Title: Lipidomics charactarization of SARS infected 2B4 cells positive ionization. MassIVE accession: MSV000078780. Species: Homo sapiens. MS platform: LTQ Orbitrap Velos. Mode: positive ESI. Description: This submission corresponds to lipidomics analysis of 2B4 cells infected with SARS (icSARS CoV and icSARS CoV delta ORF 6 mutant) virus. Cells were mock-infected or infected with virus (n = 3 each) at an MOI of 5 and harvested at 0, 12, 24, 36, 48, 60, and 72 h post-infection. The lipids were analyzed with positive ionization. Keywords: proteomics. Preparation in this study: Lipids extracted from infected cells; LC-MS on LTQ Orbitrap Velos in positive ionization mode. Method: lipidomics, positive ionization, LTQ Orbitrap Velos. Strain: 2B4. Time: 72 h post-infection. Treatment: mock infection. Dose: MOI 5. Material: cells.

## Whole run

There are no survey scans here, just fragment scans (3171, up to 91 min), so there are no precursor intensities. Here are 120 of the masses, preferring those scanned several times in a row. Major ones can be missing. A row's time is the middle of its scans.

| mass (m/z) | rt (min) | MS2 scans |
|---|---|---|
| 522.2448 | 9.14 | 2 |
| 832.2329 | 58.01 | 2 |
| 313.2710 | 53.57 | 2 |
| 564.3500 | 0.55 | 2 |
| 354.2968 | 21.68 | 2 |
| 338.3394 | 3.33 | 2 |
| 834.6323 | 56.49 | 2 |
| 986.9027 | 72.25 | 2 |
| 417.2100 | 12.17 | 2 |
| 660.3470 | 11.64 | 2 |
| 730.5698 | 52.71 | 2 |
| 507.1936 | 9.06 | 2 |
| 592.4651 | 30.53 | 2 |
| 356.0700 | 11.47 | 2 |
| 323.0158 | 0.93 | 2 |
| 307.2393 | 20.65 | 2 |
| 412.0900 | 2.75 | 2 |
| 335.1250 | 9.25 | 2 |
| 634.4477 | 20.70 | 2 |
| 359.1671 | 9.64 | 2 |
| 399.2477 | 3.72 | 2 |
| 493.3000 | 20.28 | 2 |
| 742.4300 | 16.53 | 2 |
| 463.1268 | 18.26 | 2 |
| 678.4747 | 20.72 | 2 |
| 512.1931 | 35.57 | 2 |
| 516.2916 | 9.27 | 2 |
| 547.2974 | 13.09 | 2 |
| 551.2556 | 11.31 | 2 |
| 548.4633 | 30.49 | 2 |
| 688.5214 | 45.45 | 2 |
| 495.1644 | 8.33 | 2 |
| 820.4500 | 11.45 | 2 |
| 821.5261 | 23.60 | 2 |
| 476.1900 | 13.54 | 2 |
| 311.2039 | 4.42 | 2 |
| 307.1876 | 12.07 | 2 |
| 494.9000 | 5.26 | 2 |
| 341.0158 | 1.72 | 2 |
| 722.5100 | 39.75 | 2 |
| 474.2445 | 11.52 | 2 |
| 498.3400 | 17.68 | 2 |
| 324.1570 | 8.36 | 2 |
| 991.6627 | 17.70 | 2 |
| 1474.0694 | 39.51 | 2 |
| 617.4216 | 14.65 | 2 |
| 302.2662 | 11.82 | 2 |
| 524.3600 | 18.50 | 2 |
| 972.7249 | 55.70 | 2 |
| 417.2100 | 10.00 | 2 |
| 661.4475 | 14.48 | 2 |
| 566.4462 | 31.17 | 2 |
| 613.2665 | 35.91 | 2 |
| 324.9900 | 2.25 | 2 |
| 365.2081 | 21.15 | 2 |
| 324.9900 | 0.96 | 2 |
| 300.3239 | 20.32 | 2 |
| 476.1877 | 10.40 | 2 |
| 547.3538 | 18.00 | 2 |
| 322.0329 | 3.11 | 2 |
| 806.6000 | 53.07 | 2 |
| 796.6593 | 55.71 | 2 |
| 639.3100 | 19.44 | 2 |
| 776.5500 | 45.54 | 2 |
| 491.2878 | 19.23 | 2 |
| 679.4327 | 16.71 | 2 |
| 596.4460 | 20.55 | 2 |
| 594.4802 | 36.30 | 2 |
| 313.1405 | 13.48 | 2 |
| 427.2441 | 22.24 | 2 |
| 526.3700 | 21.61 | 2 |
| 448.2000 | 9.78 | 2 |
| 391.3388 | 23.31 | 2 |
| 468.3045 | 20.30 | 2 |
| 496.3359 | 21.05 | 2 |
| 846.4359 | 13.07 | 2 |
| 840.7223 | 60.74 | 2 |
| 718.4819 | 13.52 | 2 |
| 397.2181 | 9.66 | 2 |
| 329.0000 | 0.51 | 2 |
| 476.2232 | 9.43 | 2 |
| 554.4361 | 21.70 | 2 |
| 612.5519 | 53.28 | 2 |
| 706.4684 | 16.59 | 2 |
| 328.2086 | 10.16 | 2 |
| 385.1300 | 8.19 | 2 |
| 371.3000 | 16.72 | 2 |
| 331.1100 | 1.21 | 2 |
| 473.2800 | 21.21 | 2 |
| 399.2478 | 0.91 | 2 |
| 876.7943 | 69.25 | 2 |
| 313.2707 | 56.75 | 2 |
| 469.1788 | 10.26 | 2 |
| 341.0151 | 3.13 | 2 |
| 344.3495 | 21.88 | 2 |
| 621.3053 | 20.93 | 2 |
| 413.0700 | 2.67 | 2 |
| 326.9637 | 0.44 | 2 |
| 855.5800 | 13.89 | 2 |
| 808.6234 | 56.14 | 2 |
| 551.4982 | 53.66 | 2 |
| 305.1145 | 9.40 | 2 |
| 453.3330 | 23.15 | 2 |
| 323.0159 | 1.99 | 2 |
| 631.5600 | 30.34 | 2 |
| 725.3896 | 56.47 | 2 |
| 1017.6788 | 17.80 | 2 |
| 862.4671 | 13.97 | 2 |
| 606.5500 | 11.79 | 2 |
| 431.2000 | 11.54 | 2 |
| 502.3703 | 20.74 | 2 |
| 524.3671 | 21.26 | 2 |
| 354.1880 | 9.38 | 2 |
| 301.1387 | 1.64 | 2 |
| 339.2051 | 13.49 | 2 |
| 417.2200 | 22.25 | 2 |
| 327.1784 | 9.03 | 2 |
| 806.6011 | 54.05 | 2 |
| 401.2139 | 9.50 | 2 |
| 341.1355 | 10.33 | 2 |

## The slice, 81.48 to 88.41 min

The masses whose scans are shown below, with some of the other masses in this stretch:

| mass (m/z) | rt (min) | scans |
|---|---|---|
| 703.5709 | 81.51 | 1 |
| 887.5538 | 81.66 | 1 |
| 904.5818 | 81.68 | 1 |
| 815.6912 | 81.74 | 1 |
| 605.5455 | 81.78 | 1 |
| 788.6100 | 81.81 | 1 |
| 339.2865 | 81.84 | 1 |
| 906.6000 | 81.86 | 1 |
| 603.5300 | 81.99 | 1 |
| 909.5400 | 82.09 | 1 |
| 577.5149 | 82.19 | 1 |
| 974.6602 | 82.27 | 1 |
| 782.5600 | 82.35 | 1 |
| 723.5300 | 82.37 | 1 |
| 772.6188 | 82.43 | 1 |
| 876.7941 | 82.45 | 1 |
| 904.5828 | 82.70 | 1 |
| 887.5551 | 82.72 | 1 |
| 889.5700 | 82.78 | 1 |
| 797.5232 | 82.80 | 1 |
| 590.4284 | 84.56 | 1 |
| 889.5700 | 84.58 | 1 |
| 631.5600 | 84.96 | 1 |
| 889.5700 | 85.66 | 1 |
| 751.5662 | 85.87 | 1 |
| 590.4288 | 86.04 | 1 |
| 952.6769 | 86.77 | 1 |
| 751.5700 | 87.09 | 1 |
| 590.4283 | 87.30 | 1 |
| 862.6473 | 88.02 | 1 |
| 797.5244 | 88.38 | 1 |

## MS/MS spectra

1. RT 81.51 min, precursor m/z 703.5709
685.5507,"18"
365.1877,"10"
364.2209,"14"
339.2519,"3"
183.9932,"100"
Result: Candidate ion formulas, none certain: C39H80N2O6P+, score 0.21.

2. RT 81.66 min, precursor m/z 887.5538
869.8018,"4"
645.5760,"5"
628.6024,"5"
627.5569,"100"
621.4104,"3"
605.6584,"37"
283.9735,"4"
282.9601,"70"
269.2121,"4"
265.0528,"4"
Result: Tentative composition C47H84O13P+. A better scan would help confirm this.

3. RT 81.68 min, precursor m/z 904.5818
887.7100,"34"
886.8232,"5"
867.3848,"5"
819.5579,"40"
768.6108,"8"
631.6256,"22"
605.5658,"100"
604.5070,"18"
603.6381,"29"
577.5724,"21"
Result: Tentative composition C47H87NO13P+. A better scan would help confirm this.

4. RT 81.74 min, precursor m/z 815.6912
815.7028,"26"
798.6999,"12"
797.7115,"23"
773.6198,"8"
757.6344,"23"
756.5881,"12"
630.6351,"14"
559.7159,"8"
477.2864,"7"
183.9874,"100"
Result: Tentative composition C47H96N2O6P+. A better scan would help confirm this. Confidence 0.73.

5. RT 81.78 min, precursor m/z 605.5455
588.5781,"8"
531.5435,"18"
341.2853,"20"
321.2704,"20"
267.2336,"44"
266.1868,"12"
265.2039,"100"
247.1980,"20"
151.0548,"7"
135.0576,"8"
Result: Tentative composition C39H73O4+.

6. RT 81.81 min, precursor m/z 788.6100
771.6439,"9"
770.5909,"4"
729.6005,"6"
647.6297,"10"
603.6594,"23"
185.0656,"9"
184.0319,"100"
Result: Tentative composition C44H87NO8P+.

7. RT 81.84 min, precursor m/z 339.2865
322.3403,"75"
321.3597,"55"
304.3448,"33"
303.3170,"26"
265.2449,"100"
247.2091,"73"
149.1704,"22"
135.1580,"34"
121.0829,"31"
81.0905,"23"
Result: Tentative composition C21H39O3+. A better scan would help confirm this. Some main peaks are unassigned, so the spectrum may be mixed.

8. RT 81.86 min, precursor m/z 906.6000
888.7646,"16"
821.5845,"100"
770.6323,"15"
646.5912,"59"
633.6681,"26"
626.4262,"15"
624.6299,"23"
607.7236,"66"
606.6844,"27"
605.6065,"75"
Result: Tentative composition C47H89NO13P+. Confidence 0.58.
Fragment ions:
821.5845 C44H86O11P+ (loss of C3H3NO2)
646.5912 C38H80NO6+
626.4262 C35H63O7P+•

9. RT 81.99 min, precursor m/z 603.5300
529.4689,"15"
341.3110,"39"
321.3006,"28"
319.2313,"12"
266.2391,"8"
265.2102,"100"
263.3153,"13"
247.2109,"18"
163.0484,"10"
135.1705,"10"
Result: Ion formula C39H71O4+; adduct and structure open. A better scan would help confirm this. Some main peaks are unassigned, so the spectrum may be mixed.

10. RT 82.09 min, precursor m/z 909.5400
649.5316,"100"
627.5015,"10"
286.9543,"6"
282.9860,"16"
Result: A weak lead: PI 38:4, C47H83O13P, [M+Na]+. Confidence 0.57.
Fragment ions:
649.5316 C38H74NaO6+
286.9543 C7H5NaO9P+

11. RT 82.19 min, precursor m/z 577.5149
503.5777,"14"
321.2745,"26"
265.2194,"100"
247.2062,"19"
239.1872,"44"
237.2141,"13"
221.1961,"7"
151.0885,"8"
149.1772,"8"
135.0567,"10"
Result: Tentative composition C37H69O4+. A better scan would help confirm this.

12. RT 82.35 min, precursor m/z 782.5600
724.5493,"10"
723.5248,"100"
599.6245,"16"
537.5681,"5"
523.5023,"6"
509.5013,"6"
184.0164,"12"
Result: A weak lead: PC O-34:2;O, C42H82NO8P, [M+Na]+. A better scan would help confirm this. Confidence 0.68.
Fragment ions:
523.5023 C34H67O3+

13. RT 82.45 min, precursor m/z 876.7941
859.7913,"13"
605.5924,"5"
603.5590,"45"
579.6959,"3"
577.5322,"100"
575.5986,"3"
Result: Tentative composition C55H106NO6+. A better scan would help confirm this.

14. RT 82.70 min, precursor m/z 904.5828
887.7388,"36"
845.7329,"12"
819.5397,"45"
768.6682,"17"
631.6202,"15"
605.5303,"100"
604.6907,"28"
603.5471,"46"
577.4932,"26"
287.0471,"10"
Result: Tentative composition C47H87NO13P+. Confidence 0.58.
Fragment ions:
605.5303 C35H73O7+
577.4932 C33H70O5P+

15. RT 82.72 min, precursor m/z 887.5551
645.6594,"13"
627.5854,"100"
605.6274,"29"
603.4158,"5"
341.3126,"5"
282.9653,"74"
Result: Tentative composition C47H84O13P+. A better scan would help confirm this.

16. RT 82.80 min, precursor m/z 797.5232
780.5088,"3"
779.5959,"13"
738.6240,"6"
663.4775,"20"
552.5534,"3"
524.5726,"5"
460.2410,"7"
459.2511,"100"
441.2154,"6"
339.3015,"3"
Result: Tentative composition C42H79NaO10P+. A better scan would help confirm this.

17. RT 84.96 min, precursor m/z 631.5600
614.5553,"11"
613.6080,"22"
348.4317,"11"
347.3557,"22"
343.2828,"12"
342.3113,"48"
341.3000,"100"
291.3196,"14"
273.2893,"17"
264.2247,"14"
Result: Tentative composition C41H75O4+.

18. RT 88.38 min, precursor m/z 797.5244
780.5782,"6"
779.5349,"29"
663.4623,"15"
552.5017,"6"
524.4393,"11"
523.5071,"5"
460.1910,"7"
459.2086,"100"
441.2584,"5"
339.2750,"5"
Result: Tentative composition C42H79NaO10P+. Confidence 0.57. Class: Glycerophospholipids.
Fragment ions:
459.2086 C20H37NaO8P+
441.2584 C20H42O8P+

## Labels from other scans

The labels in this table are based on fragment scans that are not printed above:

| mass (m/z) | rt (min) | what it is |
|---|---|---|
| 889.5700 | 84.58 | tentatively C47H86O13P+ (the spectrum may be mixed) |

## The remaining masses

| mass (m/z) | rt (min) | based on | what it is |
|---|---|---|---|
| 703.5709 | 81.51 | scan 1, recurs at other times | unassigned (perhaps background, or a peak's tail) |
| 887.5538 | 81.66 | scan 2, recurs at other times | tentatively C47H84O13P+ (perhaps background, or a peak's tail) |
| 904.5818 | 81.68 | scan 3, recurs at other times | tentatively C47H87NO13P+ (perhaps background, or a peak's tail) |
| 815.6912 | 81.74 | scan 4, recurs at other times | tentatively C47H96N2O6P+ (perhaps background, or a peak's tail) |
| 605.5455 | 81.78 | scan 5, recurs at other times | tentatively C39H73O4+ (perhaps background, or a peak's tail) |
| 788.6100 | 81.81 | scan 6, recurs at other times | tentatively C44H87NO8P+ (perhaps background, or a peak's tail) |
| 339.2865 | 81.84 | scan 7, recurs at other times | tentatively C21H39O3+ (the spectrum may be mixed) (perhaps background, or a peak's tail) |
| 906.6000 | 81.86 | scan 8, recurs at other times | tentatively C47H89NO13P+ (perhaps background, or a peak's tail) |
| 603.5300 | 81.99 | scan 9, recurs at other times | probably C39H71O4+ (the spectrum may be mixed) (perhaps background, or a peak's tail) |
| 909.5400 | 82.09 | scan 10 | tentatively PI 38:4, C47H83O13P [M+Na]+ |
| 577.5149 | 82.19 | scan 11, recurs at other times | tentatively C37H69O4+ (perhaps background, or a peak's tail) |
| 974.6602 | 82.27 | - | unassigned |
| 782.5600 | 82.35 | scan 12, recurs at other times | tentatively PC O-34:2;O, C42H82NO8P [M+Na]+ (perhaps background, or a peak's tail) |
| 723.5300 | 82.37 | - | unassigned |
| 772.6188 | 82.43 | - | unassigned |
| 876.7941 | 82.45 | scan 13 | tentatively C55H106NO6+ |
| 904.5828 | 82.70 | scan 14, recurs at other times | tentatively C47H87NO13P+ (perhaps background, or a peak's tail) |
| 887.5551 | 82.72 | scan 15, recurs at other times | tentatively C47H84O13P+ (perhaps background, or a peak's tail) |
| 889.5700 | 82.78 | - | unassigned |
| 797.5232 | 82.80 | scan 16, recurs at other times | tentatively C42H79NaO10P+ (perhaps background, or a peak's tail) |
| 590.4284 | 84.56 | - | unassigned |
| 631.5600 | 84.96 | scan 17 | tentatively C41H75O4+ |
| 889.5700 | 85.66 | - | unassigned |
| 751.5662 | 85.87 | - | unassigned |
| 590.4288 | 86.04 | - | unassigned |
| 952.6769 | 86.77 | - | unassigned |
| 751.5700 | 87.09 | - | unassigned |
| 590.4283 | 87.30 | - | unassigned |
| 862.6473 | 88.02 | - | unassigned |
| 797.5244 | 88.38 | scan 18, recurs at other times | tentatively C42H79NaO10P+ (perhaps background, or a peak's tail) |